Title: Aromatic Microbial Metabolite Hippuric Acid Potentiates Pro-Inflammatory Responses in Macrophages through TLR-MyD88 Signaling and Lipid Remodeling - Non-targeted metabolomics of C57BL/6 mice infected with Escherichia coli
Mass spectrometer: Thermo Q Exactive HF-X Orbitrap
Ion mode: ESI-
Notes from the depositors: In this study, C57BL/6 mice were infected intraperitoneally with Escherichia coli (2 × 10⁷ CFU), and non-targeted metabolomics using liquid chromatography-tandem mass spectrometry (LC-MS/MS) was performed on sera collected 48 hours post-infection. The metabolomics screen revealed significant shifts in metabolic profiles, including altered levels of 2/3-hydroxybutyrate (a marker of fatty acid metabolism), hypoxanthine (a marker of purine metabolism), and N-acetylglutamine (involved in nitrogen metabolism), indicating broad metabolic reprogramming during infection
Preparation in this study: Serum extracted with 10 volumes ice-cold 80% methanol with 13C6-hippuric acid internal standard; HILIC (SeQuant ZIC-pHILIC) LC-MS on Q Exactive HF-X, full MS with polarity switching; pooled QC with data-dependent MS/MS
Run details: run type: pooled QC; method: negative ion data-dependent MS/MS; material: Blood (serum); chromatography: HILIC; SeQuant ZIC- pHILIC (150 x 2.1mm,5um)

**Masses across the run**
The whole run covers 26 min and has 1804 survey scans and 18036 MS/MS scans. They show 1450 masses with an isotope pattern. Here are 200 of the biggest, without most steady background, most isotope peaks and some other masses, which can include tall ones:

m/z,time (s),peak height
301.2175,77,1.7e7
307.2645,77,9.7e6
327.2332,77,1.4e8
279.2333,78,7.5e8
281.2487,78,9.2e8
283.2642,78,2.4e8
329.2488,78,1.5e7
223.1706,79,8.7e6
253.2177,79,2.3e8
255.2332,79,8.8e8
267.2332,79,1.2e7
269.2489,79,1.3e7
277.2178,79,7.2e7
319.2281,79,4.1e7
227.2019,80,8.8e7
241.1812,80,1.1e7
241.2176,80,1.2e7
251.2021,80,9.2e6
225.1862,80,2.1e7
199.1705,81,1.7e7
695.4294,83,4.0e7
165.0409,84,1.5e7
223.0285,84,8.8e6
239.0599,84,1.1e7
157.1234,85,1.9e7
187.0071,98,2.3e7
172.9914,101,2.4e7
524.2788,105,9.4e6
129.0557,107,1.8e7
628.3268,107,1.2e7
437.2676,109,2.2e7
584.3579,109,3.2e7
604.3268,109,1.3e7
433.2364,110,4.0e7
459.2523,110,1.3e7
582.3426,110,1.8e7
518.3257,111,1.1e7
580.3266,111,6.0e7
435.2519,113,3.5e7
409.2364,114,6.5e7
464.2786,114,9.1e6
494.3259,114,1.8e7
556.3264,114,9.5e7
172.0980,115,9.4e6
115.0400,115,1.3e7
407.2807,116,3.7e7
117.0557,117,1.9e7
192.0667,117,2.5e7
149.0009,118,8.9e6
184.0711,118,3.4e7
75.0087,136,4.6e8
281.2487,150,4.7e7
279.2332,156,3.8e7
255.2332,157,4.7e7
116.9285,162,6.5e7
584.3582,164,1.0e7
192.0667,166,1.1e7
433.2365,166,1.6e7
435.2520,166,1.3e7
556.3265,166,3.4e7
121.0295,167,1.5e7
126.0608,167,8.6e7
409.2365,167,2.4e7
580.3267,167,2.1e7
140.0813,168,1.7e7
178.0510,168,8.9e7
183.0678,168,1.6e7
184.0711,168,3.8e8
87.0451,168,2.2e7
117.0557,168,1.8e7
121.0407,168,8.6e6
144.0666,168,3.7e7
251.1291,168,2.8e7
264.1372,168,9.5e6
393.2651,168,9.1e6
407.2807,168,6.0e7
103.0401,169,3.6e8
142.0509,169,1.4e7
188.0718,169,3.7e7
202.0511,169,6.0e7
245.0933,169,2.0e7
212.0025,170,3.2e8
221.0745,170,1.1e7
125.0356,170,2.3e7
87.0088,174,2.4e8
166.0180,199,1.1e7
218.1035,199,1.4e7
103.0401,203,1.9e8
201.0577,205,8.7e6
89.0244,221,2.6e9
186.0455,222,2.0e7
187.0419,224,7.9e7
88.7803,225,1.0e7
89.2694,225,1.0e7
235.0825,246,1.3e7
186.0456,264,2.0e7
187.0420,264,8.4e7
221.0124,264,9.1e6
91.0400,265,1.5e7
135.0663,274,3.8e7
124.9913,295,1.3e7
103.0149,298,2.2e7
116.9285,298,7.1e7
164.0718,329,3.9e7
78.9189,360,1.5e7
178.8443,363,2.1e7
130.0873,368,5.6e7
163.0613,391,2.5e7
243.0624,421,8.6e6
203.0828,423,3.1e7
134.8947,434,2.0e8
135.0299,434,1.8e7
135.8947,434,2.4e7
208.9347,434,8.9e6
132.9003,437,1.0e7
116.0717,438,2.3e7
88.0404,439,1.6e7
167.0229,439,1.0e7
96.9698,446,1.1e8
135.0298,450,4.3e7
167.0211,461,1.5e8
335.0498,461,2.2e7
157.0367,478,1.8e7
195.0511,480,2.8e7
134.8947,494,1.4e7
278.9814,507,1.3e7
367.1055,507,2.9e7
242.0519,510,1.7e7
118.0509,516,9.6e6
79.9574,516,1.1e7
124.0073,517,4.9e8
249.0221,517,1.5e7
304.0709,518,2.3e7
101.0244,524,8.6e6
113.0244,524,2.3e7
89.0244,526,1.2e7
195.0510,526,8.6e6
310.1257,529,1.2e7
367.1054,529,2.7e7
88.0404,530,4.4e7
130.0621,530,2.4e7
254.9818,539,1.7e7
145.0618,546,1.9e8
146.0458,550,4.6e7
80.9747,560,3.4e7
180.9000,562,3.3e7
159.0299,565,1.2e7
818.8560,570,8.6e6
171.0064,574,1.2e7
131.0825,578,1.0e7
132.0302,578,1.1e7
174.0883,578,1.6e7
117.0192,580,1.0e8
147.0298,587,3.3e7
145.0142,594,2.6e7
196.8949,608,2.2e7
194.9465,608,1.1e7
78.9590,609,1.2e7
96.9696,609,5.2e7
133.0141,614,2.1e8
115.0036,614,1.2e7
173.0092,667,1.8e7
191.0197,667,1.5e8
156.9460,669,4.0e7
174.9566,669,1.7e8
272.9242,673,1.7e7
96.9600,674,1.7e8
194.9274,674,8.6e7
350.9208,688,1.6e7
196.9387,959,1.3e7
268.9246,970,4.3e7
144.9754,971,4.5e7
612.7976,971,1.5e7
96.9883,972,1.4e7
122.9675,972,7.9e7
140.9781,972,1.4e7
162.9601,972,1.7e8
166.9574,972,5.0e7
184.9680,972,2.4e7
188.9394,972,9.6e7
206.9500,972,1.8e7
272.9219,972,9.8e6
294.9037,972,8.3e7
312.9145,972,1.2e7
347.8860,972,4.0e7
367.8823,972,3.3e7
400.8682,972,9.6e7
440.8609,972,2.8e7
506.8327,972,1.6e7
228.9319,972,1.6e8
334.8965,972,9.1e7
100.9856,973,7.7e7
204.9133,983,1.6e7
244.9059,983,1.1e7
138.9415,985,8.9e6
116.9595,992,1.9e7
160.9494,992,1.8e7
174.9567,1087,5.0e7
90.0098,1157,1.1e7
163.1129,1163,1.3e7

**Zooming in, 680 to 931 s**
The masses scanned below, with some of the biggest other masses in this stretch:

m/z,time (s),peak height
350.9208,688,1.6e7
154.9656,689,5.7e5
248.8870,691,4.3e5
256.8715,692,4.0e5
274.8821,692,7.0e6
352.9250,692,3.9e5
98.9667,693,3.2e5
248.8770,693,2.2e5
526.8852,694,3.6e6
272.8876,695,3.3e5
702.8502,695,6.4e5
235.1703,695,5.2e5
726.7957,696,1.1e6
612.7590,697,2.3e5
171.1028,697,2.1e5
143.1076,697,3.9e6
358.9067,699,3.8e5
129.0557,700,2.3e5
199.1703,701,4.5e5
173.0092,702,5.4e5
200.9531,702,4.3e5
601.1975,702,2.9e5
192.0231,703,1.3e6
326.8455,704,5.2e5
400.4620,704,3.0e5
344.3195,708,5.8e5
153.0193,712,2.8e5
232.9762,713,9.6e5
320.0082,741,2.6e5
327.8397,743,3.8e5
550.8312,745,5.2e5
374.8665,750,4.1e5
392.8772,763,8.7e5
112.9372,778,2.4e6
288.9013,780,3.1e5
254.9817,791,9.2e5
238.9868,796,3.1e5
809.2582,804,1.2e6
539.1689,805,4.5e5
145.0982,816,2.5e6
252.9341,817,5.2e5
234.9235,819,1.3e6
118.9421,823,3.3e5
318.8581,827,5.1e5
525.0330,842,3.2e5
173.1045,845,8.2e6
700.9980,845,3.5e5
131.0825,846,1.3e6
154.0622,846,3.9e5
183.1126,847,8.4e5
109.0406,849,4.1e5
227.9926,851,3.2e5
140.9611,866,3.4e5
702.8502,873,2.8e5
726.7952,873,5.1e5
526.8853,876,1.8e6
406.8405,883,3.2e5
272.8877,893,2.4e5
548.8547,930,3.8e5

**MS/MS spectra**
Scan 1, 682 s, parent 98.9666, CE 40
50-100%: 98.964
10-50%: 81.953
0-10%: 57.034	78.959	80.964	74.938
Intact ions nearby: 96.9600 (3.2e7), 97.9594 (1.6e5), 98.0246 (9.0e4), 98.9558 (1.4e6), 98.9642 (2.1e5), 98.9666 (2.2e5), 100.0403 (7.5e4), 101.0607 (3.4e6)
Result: Likely inorganic or metal-containing ion. The spectrum may be mixed.

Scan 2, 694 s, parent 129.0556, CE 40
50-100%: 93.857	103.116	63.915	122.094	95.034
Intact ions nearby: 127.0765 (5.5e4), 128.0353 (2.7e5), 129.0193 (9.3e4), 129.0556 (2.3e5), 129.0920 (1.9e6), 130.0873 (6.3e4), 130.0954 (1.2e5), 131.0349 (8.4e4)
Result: Best ion formula, uncertain: C6H9O3-. The spectrum may be mixed.

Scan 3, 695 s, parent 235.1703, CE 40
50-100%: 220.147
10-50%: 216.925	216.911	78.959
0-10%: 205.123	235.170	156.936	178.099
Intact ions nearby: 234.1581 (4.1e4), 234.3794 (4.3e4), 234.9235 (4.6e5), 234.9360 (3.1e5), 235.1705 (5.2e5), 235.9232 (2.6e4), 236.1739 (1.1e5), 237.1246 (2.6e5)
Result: [M-H]- of C15H24O2; best candidate, uncertain: 2,6-di-tert-butyl-4-methoxyphenol, COc1cc(C(C)(C)C)c(O)c(C(C)(C)C)c1. The spectrum may be mixed.
Fragment ions:
- 235.170 C15H23O2- (precursor)
- 220.147 C14H20O2-•
- 205.123 C13H17O2- (loss of C2H6)
Structure candidates for C15H24O2 [M-H]-, most likely first:
- 2,6-di-tert-butyl-4-methoxyphenol, COc1cc(C(C)(C)C)c(O)c(C(C)(C)C)c1 (54%)
- 2,5-Di-tert-butyl-4-methoxyphenol, COc1cc(C(C)(C)C)c(O)cc1C(C)(C)C (17%)
- none of these (29%)

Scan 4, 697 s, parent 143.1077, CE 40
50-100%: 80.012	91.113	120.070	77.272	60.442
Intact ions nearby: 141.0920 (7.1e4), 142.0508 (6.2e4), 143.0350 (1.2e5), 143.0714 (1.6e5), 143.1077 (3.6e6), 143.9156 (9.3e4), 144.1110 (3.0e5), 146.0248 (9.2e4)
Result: Best ion formula, uncertain: C8H15O2-. Some main peaks are unassigned, so the spectrum may be mixed.

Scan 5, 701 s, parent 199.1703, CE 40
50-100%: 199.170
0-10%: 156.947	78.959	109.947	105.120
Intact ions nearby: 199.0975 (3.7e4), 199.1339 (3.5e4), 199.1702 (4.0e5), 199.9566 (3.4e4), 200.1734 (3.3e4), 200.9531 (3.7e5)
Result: Best ion formula, uncertain: C12H23O2-.

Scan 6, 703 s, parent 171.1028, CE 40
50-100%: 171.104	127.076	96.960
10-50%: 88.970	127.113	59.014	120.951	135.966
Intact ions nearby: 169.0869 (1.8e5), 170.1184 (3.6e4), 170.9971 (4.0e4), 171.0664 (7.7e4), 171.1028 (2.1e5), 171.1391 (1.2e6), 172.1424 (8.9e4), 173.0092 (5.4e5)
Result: Best ion formula, uncertain: C9H15O3-. The spectrum may be mixed.

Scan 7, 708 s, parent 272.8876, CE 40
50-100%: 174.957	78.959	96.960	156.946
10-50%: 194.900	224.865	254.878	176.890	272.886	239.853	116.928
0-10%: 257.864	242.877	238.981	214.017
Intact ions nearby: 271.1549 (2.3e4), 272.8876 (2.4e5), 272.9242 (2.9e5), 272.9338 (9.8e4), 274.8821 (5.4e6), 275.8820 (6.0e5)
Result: Likely inorganic or metal-containing ion. The spectrum may be mixed.

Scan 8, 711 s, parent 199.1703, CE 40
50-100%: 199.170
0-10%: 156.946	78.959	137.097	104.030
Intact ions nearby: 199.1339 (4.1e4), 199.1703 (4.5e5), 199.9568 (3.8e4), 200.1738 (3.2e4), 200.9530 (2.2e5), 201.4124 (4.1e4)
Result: Best ion formula, uncertain: C12H23O2-.

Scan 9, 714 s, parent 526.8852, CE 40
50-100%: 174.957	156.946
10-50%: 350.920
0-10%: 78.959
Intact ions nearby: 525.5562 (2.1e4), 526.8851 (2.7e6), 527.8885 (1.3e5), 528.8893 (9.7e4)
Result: Likely inorganic or metal-containing ion.

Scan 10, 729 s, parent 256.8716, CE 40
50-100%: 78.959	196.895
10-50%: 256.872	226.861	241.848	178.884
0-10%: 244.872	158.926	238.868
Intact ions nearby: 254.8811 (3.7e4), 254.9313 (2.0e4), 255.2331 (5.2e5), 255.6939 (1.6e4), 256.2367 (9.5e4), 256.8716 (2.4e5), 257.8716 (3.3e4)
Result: Likely inorganic or metal-containing ion.

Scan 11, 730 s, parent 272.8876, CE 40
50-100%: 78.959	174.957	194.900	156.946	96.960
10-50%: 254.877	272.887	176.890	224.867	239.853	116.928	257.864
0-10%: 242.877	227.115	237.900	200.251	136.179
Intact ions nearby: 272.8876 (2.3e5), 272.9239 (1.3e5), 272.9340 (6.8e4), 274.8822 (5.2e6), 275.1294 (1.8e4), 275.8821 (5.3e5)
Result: Likely inorganic or metal-containing ion.

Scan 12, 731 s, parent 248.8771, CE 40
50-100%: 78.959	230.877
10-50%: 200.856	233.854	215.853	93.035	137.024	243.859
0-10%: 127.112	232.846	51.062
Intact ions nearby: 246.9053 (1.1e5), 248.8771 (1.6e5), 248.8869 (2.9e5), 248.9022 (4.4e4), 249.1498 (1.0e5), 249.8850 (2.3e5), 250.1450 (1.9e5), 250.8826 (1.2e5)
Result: Likely inorganic or metal-containing ion. The spectrum may be mixed.

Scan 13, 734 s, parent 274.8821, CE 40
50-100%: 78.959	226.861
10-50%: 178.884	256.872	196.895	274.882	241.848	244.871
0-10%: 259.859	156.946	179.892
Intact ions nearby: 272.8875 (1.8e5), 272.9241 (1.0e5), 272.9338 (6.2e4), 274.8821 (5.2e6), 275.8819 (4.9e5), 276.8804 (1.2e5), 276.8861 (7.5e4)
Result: Likely inorganic or metal-containing ion.

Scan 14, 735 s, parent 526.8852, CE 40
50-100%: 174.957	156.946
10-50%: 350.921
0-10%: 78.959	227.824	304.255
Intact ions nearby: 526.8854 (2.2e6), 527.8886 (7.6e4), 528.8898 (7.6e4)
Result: Likely inorganic or metal-containing ion.

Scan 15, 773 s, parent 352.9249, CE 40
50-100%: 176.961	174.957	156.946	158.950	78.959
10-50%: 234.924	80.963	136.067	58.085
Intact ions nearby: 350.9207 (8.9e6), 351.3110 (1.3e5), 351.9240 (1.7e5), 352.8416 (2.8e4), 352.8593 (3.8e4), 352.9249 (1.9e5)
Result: Likely inorganic or metal-containing ion.

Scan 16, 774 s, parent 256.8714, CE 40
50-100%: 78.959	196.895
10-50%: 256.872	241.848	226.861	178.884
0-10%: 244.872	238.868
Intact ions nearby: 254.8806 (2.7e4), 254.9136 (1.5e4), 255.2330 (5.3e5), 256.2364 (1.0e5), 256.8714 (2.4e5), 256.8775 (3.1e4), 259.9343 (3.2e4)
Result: Likely inorganic or metal-containing ion.

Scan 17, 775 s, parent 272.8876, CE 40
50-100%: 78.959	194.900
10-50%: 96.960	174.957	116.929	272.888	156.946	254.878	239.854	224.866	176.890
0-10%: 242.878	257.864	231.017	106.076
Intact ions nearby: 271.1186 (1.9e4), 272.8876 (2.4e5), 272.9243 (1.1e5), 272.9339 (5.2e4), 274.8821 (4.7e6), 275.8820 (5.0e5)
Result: Likely inorganic or metal-containing ion.

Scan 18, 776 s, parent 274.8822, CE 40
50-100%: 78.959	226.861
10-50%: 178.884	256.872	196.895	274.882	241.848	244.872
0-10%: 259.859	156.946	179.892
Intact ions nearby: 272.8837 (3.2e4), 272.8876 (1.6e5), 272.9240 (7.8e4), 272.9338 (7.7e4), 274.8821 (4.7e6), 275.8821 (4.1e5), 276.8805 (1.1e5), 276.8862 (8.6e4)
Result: Likely inorganic or metal-containing ion.

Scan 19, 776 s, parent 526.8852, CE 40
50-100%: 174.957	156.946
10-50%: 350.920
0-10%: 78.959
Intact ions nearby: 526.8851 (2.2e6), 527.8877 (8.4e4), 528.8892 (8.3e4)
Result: Likely inorganic or metal-containing ion.

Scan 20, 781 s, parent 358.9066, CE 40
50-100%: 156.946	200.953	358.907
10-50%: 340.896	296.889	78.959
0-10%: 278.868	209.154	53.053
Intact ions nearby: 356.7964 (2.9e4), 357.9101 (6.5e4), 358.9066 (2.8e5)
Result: Likely inorganic or metal-containing ion.

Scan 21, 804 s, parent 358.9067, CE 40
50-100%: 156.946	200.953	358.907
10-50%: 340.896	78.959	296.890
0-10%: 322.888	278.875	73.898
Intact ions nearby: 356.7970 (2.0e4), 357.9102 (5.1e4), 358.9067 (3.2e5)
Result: Likely inorganic or metal-containing ion.

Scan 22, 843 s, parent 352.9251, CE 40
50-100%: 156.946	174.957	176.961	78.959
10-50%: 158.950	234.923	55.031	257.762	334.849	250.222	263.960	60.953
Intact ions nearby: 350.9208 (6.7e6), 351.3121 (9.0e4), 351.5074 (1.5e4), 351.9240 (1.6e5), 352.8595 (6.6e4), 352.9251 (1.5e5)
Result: Likely inorganic or metal-containing ion.

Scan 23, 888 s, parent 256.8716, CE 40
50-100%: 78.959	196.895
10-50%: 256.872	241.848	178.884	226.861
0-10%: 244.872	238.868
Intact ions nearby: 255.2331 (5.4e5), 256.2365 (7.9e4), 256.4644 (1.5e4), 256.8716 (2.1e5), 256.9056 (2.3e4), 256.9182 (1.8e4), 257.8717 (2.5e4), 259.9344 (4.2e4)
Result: Likely inorganic or metal-containing ion.

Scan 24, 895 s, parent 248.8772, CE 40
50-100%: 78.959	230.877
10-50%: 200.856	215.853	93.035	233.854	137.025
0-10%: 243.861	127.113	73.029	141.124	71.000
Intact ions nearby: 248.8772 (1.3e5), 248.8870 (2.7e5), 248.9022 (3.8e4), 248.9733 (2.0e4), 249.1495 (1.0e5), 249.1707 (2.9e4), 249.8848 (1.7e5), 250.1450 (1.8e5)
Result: Likely inorganic or metal-containing ion. The spectrum may be mixed.

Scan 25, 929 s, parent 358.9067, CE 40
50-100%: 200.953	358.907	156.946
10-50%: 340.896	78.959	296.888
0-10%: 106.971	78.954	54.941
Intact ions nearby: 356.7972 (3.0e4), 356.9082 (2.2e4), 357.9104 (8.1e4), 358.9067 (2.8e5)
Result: Likely inorganic or metal-containing ion.

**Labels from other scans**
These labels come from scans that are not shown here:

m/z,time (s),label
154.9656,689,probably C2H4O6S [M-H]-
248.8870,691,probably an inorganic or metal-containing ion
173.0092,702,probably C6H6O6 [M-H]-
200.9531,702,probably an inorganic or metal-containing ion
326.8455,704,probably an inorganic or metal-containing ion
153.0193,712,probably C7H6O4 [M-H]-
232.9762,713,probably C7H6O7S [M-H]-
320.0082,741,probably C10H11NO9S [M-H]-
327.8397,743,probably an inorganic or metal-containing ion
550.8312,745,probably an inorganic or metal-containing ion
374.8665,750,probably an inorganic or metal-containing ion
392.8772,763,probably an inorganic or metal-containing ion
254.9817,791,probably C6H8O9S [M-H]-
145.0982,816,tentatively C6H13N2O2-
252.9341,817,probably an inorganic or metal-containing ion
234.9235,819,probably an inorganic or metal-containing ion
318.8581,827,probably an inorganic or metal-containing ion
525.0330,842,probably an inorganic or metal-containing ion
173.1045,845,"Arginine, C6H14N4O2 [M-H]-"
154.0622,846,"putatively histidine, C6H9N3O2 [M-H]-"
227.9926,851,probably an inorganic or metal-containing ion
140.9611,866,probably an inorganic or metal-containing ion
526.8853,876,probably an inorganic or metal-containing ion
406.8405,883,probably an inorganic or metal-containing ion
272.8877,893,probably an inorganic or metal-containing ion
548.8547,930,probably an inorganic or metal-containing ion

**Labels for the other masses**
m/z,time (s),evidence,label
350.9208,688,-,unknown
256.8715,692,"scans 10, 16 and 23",probably an inorganic or metal-containing ion
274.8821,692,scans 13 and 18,probably an inorganic or metal-containing ion
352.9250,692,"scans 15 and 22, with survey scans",probably an isotope peak of 350.9208
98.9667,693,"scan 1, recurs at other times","probably an inorganic or metal-containing ion (perhaps background, or a peak's tail)"
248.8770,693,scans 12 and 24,probably an inorganic or metal-containing ion
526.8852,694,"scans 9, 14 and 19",probably an inorganic or metal-containing ion
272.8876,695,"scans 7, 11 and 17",probably an inorganic or metal-containing ion
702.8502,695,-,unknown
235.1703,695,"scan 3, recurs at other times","tentatively 2,6-di-tert-butyl-4-methoxyphenol, C15H24O2 [M-H]- (the spectrum may be mixed), usually a lab contaminant (perhaps background, or a peak's tail)"
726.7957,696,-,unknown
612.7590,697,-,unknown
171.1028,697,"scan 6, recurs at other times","tentatively C9H15O3- (the spectrum may be mixed) (perhaps background, or a peak's tail)"
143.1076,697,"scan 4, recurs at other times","tentatively C8H15O2- (the spectrum may be mixed) (perhaps background, or a peak's tail)"
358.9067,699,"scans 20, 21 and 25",probably an inorganic or metal-containing ion
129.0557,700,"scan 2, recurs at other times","tentatively C6H9O3- (the spectrum may be mixed) (perhaps background, or a peak's tail)"
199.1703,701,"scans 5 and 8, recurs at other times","tentatively C12H23O2- (perhaps background, or a peak's tail)"
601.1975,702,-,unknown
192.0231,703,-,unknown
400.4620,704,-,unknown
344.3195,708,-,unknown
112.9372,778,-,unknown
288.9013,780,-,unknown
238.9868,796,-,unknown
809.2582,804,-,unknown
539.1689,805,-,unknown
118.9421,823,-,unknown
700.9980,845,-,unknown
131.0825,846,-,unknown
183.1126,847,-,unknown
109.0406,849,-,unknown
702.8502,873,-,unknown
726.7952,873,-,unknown